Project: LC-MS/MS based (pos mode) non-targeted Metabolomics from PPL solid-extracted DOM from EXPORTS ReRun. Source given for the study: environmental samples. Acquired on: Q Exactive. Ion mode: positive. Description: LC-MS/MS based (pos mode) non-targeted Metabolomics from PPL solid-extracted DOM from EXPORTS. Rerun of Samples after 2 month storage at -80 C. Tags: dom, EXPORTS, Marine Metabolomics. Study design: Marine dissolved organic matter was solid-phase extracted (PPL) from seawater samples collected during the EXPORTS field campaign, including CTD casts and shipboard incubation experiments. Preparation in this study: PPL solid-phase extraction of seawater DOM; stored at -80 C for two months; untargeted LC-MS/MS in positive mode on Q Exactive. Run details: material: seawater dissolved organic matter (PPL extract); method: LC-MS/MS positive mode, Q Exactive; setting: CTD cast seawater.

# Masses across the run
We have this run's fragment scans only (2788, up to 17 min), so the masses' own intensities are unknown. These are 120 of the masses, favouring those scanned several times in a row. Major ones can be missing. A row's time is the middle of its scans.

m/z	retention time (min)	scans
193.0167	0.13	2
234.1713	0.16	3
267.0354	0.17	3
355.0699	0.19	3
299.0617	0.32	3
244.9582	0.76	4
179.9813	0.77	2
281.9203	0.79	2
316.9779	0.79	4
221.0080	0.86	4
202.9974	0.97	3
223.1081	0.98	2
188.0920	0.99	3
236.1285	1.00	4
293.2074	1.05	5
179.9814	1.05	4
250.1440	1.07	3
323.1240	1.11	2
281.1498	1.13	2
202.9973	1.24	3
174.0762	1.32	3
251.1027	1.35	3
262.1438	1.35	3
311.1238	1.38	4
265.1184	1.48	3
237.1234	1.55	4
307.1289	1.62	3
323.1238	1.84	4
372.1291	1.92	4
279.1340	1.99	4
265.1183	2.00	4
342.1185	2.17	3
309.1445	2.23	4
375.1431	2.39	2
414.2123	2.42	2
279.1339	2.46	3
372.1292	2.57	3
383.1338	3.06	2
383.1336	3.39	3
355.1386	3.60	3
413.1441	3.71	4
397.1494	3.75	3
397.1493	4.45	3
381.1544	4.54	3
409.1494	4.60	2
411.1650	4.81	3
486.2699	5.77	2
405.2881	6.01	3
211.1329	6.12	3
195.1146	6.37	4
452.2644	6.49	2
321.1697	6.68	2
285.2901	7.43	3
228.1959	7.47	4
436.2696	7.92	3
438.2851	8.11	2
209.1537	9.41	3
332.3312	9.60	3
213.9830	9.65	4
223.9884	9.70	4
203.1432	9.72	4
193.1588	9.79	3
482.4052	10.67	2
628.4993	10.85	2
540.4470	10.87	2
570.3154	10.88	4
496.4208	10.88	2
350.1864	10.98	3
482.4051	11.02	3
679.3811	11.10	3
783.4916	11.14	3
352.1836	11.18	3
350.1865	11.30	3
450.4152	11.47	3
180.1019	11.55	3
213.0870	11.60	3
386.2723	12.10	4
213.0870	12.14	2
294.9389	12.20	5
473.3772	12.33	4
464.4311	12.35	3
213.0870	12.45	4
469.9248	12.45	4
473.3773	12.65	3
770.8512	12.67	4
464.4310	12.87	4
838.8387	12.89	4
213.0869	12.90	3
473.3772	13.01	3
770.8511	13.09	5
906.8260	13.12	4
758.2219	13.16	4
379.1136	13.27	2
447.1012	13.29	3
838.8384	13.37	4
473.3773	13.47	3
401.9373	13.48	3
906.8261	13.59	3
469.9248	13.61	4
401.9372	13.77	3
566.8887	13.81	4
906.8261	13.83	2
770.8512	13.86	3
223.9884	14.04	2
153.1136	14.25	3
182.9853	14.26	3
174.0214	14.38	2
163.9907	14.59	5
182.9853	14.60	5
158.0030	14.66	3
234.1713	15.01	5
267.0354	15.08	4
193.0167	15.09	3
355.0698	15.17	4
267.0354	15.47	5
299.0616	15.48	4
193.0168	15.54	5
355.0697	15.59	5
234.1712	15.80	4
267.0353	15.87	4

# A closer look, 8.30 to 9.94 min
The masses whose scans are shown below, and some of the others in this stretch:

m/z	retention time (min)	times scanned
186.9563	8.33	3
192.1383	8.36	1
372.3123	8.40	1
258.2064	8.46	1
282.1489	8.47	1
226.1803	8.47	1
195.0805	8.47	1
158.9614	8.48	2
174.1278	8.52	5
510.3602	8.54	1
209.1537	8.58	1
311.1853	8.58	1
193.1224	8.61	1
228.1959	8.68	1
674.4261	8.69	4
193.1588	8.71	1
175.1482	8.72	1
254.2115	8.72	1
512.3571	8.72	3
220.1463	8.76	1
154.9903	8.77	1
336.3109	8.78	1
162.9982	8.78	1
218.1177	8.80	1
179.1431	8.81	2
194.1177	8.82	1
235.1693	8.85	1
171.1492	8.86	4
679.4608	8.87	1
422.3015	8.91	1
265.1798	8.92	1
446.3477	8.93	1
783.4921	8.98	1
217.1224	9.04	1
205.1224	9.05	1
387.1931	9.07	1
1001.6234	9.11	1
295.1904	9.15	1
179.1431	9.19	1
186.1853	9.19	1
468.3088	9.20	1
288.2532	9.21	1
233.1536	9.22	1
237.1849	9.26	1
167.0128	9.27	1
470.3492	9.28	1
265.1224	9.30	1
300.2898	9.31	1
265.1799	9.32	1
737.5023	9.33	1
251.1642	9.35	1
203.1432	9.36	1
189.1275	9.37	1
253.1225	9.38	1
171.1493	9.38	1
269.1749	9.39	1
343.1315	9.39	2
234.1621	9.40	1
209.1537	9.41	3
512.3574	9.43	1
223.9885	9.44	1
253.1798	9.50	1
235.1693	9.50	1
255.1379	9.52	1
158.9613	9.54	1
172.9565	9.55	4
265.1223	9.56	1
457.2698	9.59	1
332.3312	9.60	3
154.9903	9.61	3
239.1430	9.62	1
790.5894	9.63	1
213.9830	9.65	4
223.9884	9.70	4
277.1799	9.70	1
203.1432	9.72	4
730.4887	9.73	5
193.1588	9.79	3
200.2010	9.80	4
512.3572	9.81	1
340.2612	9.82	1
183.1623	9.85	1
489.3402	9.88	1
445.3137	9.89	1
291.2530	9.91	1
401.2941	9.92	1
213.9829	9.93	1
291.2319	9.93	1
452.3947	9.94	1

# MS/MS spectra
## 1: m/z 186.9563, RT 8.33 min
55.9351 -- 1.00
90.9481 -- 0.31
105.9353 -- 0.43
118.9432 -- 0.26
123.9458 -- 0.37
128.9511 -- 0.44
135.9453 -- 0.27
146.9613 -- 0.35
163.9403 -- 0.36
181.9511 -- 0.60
Likely inorganic or metal-containing ion. Estimated probability 0.80.

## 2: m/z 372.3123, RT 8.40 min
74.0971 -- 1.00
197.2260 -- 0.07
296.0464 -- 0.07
Best ion formula, uncertain: C21H42NO4+. A better scan would help confirm this. Estimated probability 0.73.
Annotated peaks:
197.2260: C14H29+
74.0971: C4H12N+

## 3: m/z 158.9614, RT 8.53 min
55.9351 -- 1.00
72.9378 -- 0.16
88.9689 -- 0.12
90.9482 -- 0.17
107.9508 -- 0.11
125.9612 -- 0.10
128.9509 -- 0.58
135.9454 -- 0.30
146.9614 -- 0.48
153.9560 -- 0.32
Likely salt cluster ion. Estimated probability 0.80.

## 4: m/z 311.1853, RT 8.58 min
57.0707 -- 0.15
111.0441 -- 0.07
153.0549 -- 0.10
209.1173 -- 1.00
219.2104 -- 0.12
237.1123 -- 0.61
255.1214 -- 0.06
C17H27O5+; most likely C17H26O5 as [M+H]+. No structure assigned. Estimated probability 0.82.
Annotated peaks:
237.1123: C13H17O4+ (loss of C4H10O)
209.1173: C12H17O3+
153.0549: C8H9O3+
111.0441: C6H7O2+
57.0707: C4H9+

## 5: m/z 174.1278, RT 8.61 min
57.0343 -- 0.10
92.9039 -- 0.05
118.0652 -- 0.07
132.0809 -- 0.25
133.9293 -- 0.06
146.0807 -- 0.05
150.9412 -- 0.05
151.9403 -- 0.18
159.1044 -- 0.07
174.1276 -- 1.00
Likely 2,2,4-Trimethyl-1,2-dihydroquinoline, CC1=CC(C)(C)Nc2ccccc21 (C12H15N, [M+H]+).

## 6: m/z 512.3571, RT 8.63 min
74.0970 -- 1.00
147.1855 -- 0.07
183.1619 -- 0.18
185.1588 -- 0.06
Low-mass fragments fit 74.0970 C4H12N+. Tentative formulas, best first: C28H50NO7+ 0.12. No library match.

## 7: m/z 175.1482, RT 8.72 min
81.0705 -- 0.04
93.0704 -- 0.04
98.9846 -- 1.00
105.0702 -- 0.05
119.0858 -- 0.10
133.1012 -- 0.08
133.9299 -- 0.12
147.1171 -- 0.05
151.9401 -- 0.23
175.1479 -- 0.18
Composition C13H19+; not identified further. A better scan would help confirm this. Some main peaks are unassigned, so the spectrum may be mixed.

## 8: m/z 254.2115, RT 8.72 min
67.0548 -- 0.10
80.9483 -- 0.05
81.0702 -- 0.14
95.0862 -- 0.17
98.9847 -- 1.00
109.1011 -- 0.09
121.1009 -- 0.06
Composition C15H28NO2+; not identified further. A better scan would help confirm this. Some main peaks are unassigned, so the spectrum may be mixed.

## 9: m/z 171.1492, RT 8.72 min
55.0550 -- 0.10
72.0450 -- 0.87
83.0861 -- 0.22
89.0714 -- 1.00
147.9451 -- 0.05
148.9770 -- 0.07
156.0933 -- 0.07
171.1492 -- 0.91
C9H19N2O+; most likely C9H18N2O as [M+H]+. No structure assigned. Estimated probability 0.89.
Annotated peaks:
171.1492: C9H19N2O+ (precursor)
89.0714: C3H9N2O+ (loss of C6H10)
83.0861: C6H11+ (loss of C3H8N2O)
72.0450: C3H6NO+ (loss of C6H13N)
55.0550: C4H7+
Chance of each structure for C9H18N2O [M+H]+:
14% 3-Cyclohexyl-1,1-dimethylurea, CN(C)C(=O)NC1CCCCC1
86% not listed

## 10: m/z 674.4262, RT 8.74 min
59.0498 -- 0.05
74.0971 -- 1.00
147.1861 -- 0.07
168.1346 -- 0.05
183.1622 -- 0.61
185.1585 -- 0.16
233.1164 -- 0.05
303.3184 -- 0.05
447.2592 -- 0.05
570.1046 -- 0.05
Low-mass fragments fit 74.0971 C4H12N+, 59.0498 C3H7O+. No formula scored well. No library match.

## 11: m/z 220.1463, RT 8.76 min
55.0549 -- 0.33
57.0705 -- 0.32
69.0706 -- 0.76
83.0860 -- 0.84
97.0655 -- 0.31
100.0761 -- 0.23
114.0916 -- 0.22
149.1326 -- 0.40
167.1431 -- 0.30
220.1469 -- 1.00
Low-mass fragments fit 167.1431 C11H19O+, 149.1326 C11H17+, 114.0916 C6H12NO+, 100.0761 C5H10NO+, 97.0655 C6H9O+, 83.0860 C6H11+, 69.0706 C5H9+, 57.0705 C4H9+, 55.0549 C4H7+. No formula scored well. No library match.

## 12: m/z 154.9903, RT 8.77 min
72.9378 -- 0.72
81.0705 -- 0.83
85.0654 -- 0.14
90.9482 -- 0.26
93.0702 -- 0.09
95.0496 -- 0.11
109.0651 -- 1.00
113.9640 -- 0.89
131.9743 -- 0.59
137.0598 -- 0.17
Reads as iron adduct ion (FeC4H7N2O+). Estimated probability 0.91.

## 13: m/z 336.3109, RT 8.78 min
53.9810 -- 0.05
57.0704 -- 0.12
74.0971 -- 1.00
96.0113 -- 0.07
Best ion formula, uncertain: C18H42NO4+. Estimated probability 0.66.
Annotated peaks:
74.0971: C4H12N+
57.0704: C4H9+

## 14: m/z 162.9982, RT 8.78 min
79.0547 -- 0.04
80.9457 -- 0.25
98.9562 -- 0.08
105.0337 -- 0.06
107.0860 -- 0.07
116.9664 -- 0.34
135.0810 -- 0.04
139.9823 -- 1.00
Likely inorganic or metal-containing ion. Estimated probability 0.80.

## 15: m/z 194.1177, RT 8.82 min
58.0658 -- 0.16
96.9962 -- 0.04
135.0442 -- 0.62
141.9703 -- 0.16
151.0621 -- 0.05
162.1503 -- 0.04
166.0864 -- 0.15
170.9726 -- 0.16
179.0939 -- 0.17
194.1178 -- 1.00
C11H16NO2+; most likely C11H15NO2 as [M+H]+. No structure assigned. A better scan would help confirm this. Estimated probability 0.88.
Annotated peaks:
194.1178: C11H16NO2+ (precursor)
179.0939: C10H13NO2+•
166.0864: C9H12NO2+ (loss of C2H4)
135.0442: C8H7O2+ (loss of C3H9N)
58.0658: C3H8N+

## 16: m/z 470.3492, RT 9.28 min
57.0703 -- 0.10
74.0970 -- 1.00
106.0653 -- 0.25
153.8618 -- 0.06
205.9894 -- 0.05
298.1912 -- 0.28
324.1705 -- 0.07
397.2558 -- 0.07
Low-mass fragments fit 106.0653 C7H8N+, 74.0970 C4H12N+, 57.0703 C4H9+. Tentative formulas, best first: C26H48NO6+ 0.09. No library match.

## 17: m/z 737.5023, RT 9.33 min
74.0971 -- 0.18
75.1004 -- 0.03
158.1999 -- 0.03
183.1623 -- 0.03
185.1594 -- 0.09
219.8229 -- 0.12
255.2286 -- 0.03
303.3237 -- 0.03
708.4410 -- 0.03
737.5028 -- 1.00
Composition C36H74NaO13+; not identified further. This ion alone may not settle the call.

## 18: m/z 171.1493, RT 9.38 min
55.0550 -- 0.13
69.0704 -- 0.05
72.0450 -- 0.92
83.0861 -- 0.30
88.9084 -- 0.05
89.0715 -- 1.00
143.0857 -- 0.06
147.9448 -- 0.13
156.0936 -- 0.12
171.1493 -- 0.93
C9H19N2O+; most likely C9H18N2O as [M+H]+. No structure assigned. Estimated probability 0.89.
Annotated peaks:
171.1493: C9H19N2O+ (precursor)
89.0715: C3H9N2O+ (loss of C6H10)
83.0861: C6H11+ (loss of C3H8N2O)
72.0450: C3H6NO+ (loss of C6H13N)
69.0704: C5H9+
55.0550: C4H7+
Chance of each structure for C9H18N2O [M+H]+:
14% 3-Cyclohexyl-1,1-dimethylurea, CN(C)C(=O)NC1CCCCC1
86% not listed

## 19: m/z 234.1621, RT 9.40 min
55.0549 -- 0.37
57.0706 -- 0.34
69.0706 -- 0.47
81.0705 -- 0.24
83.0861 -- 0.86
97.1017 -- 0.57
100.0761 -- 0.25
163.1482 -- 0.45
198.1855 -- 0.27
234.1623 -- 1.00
Best ion formula, uncertain: C12H25ClNO+. Estimated probability 0.54.
Annotated peaks:
234.1623: C12H25ClNO+ (precursor)
198.1855: C12H24NO+ (loss of HCl)
100.0761: C5H10NO+
97.1017: C7H13+
83.0861: C6H11+
81.0705: C6H9+
69.0706: C5H9+
57.0706: C4H9+
55.0549: C4H7+
Chance of each structure for C12H24ClNO [M+H]+:
37% 12-chlorododecanamide, NC(=O)CCCCCCCCCCCCl
63% not listed

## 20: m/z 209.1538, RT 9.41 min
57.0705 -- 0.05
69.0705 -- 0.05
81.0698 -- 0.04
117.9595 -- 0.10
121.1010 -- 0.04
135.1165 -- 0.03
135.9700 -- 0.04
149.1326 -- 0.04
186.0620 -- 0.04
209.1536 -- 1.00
Best ion formula, uncertain: C13H21O2+. Estimated probability 0.89.
Annotated peaks:
209.1536: C13H21O2+ (precursor)
149.1326: C11H17+ (loss of C2H4O2)
135.1165: C10H15+ (loss of C3H6O2)
121.1010: C9H13+ (loss of C4H8O2)
81.0698: C6H9+
69.0705: C5H9+
57.0705: C4H9+
Chance of each structure for C13H20O2 [M+H]+:
9% Carvyl propionate, C=C(C)C1CC=C(C)C(OC(=O)CC)C1
5% 3-(4-methylcyclohex-3-en-1-yl)but-3-enyl acetate, C=C(CCOC(C)=O)C1CC=C(C)CC1
4% methyl 1-(3-methylbut-2-enyl)cyclohex-3-ene-1-carboxylate, COC(=O)C1(CC=C(C)C)CC=CCC1
82% not listed

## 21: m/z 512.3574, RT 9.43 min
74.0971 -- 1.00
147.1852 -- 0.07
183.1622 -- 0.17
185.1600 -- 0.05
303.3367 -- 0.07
Low-mass fragments fit 74.0971 C4H12N+. Tentative formulas, best first: C28H50NO7+ 0.24. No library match.

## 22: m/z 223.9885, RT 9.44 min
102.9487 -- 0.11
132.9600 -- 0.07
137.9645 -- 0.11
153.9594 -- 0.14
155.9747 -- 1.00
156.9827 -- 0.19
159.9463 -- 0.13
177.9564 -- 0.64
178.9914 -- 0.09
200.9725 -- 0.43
Likely inorganic or metal-containing ion. Estimated probability 0.80.

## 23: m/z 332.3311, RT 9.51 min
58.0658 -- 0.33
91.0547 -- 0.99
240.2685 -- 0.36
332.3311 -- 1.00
Likely Benzyl-dimethyl-tetradecylammonium, CCCCCCCCCCCCCC[N+](C)(C)Cc1ccccc1 or a close isomer (C23H42N, [M]+). Estimated probability 0.80. Likely class: Benzene and substituted derivatives.
Annotated peaks:
332.3311: C23H42N+ (precursor)
240.2685: C16H34N+ (loss of C7H8)
91.0547: C7H7+
58.0658: C3H8N+

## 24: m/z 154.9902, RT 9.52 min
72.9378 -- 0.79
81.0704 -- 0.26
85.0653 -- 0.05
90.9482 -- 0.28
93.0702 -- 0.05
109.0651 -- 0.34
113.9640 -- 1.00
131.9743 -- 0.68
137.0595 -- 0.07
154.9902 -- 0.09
Likely inorganic or metal-containing ion. Estimated probability 0.80.

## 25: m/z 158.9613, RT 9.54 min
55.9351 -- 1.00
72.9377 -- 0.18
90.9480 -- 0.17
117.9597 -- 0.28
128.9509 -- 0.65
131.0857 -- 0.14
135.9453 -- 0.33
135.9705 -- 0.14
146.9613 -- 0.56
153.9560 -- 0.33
Likely salt cluster ion. Estimated probability 0.80.

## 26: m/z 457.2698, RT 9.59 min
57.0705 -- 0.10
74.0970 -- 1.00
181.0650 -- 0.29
Tentative formulas, best first: C26H37N2O5+ 0.70. Top candidate: [M+H]+ of C26H36N2O5. Assuming C26H37N2O5+: fragments: 181.0650 C13H9O+, 74.0970 C4H12N+, 57.0705 C4H9+. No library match.

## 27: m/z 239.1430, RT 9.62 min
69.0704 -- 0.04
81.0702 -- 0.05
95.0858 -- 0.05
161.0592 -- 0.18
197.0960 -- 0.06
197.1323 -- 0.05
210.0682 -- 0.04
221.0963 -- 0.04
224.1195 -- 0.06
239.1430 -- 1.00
Best ion formula, uncertain: C17H19O+. Estimated probability 0.85.
Annotated peaks:
239.1430: C17H19O+ (precursor)
224.1195: C16H16O+•
197.1323: C15H17+ (loss of C2H2O)
197.0960: C14H13O+ (loss of C3H6)
95.0858: C7H11+
81.0702: C6H9+
69.0704: C5H9+

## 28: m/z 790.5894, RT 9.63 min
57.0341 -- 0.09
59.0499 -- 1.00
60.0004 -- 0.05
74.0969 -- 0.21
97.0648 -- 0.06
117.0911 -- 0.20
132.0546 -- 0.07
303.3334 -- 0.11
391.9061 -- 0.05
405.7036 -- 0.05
Composition C39H84NO14+; not identified further. Estimated probability 0.98. Likely class: Organooxygen compounds.
Annotated peaks:
117.0911: C6H13O2+
97.0648: C6H9O+
59.0499: C3H7O+
57.0341: C3H5O+

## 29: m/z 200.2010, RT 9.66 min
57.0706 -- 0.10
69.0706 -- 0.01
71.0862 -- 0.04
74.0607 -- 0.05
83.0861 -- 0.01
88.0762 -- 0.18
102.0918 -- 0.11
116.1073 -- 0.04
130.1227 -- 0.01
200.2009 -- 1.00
Likely Dodecanamide, CCCCCCCCCCCC(N)=O or a close isomer (C12H25NO, [M+H]+). Estimated probability 0.76. Likely class: Fatty Acyls.
Annotated peaks:
200.2009: C12H26NO+ (precursor)
130.1227: C7H16NO+ (loss of C5H10)
116.1073: C6H14NO+ (loss of C6H12)
102.0918: C5H12NO+ (loss of C7H14)
88.0762: C4H10NO+
83.0861: C6H11+
74.0607: C3H8NO+
71.0862: C5H11+
69.0706: C5H9+
57.0706: C4H9+

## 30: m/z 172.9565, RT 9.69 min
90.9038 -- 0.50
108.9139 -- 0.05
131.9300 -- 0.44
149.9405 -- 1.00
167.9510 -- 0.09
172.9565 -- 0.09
Likely inorganic or metal-containing ion. Estimated probability 0.80.

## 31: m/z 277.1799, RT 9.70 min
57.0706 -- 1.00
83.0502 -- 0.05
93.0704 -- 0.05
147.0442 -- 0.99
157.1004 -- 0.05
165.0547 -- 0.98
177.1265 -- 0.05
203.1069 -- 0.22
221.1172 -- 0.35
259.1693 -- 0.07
Likely 3,5-Di-tert-butyl-4-hydroxycinnamic acid, (E)-, CC(C)(C)c1cc(C=CC(=O)O)cc(C(C)(C)C)c1O (C17H24O3, [M+H]+). Estimated probability 0.71. Likely class: Cinnamic acids and derivatives.
Annotated peaks:
259.1693: C17H23O2+ (loss of H2O)
221.1172: C13H17O3+ from *c1cc(C=CC(=O)O)cc(C(C)(C)C)c1O
203.1069: C13H15O2+ (loss of C4H10O)
165.0547: C9H9O3+
147.0442: C9H7O2+ coumaroyl acylium
93.0704: C7H9+
83.0502: C5H7O+
57.0706: C4H9+ from *C(C)(C)C
Chance of each structure for C17H24O3 [M+H]+:
71% 3,5-Di-tert-butyl-4-hydroxycinnamic acid, (E)-, CC(C)(C)c1cc(C=CC(=O)O)cc(C(C)(C)C)c1O
4% 6,8-ditert-butyl-2-hydroxy-2,3-dihydrochromen-4-one, CC(C)(C)c1cc2c(c(C(C)(C)C)c1)OC(O)CC2=O
25% not listed

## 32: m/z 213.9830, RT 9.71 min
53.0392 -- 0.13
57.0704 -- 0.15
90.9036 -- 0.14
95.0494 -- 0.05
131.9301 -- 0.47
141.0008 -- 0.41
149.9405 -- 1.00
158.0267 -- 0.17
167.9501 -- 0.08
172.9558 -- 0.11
Likely inorganic or metal-containing ion. A better scan would help confirm this. Estimated probability 0.78.

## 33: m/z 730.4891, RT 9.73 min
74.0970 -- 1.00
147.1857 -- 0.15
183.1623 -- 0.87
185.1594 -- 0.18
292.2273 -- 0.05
Tentative formulas, best first: C42H68NO9+ 0.60. Top candidate: [M+H]+ of C42H67NO9. Assuming C42H68NO9+: peaks explained: 292.2273 C18H30NO2+, 74.0970 C4H12N+. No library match.

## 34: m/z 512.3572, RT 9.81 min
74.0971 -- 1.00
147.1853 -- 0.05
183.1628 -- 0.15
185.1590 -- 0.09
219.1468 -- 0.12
Low-mass fragments fit 74.0971 C4H12N+. Tentative formulas, best first: C28H50NO7+ 0.22. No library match.

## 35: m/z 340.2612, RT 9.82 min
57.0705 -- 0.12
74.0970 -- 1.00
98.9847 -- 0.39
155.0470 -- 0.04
Low-mass fragments fit 74.0970 C4H12N+, 57.0705 C4H9+. No formula scored well. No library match.

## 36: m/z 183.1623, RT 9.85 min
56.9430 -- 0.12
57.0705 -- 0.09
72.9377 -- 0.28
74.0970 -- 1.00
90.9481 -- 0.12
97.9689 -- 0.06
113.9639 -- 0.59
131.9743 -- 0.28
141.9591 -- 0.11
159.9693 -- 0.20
Low-mass fragments fit 74.0970 C4H12N+. No formula scored well. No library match.

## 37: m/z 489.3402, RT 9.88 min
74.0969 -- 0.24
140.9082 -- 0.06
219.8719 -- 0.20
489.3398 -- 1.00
Best ion formula, uncertain: C24H50NaO8+. This ion alone may not settle the call.

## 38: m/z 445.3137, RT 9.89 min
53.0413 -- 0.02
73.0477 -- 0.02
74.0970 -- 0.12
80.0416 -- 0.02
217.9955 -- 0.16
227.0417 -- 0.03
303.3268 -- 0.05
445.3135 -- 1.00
Composition C22H46NaO7+; not identified further. This ion alone may not settle the call.

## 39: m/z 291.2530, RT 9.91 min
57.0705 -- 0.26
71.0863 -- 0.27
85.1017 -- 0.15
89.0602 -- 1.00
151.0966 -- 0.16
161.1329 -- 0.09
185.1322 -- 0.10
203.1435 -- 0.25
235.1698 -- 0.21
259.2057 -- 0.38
[M+H]+ of C16H34O4; a weak lead is 2-[2-(2-decoxyethoxy)ethoxy]ethanol, CCCCCCCCCCOCCOCCOCCO or something close to it. Estimated probability 0.51. Likely class: Organooxygen compounds.
Annotated peaks:
151.0966: C6H15O4+
85.1017: C6H13+
71.0863: C5H11+
57.0705: C4H9+
Chance of each structure for C16H34O4 [M+H]+:
41% 2-[2-(2-decoxyethoxy)ethoxy]ethanol, CCCCCCCCCCOCCOCCOCCO
3% 2-[2-[2-(8-methylnonoxy)ethoxy]ethoxy]ethanol, CC(C)CCCCCCCOCCOCCOCCO
56% not listed

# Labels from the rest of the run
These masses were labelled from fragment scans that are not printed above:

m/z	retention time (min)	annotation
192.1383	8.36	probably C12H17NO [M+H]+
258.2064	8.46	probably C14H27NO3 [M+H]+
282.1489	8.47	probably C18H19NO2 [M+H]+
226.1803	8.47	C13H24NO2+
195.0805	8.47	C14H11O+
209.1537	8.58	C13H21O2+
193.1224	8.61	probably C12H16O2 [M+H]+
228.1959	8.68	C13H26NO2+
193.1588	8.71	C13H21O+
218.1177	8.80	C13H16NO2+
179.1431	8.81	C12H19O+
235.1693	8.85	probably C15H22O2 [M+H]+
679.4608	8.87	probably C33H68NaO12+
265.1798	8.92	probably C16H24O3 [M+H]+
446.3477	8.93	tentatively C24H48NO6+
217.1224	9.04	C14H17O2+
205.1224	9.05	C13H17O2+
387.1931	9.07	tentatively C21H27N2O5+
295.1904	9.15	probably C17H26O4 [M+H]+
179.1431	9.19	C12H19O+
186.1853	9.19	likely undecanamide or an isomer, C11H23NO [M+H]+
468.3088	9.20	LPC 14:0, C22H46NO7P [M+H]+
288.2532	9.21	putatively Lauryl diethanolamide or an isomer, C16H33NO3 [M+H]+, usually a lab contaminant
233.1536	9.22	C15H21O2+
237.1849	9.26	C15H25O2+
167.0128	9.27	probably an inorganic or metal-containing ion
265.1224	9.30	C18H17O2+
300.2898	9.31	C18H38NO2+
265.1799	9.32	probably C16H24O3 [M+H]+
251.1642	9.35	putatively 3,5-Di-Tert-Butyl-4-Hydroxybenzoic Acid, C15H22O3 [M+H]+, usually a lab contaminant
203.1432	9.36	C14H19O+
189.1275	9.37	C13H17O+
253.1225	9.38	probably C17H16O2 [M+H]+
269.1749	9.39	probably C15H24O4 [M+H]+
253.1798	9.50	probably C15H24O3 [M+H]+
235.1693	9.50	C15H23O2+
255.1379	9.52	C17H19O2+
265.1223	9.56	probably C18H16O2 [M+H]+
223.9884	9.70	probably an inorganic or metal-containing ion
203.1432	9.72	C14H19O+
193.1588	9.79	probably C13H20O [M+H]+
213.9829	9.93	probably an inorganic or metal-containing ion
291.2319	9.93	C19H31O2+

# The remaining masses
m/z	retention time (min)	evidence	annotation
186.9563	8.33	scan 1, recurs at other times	probably an inorganic or metal-containing ion (perhaps background, or a peak's tail)
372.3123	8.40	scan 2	tentatively C21H42NO4+
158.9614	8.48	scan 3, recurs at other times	probably a salt cluster ion (perhaps background, or a peak's tail)
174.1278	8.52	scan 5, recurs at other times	likely 2,2,4-Trimethyl-1,2-dihydroquinoline, C12H15N [M+H]+, usually a lab contaminant (perhaps background, or a peak's tail)
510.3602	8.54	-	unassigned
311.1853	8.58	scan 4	probably C17H26O5 [M+H]+
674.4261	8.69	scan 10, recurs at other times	unassigned (perhaps background, or a peak's tail)
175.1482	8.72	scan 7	probably C13H19+ (the spectrum may be mixed)
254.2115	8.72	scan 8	probably C15H28NO2+ (the spectrum may be mixed)
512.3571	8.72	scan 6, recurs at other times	unassigned (perhaps background, or a peak's tail)
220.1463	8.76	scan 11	unassigned
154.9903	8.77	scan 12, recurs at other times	probably an iron adduct ion (perhaps background, or a peak's tail)
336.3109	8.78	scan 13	tentatively C18H42NO4+
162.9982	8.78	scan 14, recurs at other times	probably an inorganic or metal-containing ion (perhaps background, or a peak's tail)
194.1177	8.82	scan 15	probably C11H15NO2 [M+H]+
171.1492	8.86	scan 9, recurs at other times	probably C9H18N2O [M+H]+ (perhaps background, or a peak's tail)
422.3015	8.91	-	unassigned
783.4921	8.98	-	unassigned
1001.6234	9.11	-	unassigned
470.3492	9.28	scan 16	unassigned
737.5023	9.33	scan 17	probably C36H74NaO13+
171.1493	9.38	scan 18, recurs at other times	probably C9H18N2O [M+H]+ (perhaps background, or a peak's tail)
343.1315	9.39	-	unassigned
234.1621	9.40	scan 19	tentatively C12H25ClNO+
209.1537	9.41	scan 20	tentatively C13H21O2+
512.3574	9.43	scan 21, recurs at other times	unassigned (perhaps background, or a peak's tail)
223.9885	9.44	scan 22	probably an inorganic or metal-containing ion
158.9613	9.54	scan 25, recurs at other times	probably a salt cluster ion (perhaps background, or a peak's tail)
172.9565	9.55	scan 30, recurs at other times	probably an inorganic or metal-containing ion (perhaps background, or a peak's tail)
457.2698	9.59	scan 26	unassigned
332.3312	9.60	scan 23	likely Benzyl-dimethyl-tetradecylammonium or an isomer, C23H42N [M]+, usually a lab contaminant
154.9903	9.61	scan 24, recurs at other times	probably an inorganic or metal-containing ion (perhaps background, or a peak's tail)
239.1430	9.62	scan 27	tentatively C17H19O+
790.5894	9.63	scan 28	C39H84NO14+
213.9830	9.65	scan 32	probably an inorganic or metal-containing ion
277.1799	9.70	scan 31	likely 3,5-Di-tert-butyl-4-hydroxycinnamic acid, (E)-, C17H24O3 [M+H]+, usually a lab contaminant
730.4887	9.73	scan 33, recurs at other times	unassigned (perhaps background, or a peak's tail)
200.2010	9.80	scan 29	likely Dodecanamide or an isomer, C12H25NO [M+H]+, usually a lab contaminant
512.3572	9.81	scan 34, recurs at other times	unassigned (perhaps background, or a peak's tail)
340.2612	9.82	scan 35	unassigned
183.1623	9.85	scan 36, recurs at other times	unassigned (perhaps background, or a peak's tail)
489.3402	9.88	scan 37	tentatively C24H50NaO8+
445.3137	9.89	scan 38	probably C22H46NaO7+
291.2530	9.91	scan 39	tentatively 2-[2-(2-decoxyethoxy)ethoxy]ethanol or an isomer, C16H34O4 [M+H]+, usually a lab contaminant
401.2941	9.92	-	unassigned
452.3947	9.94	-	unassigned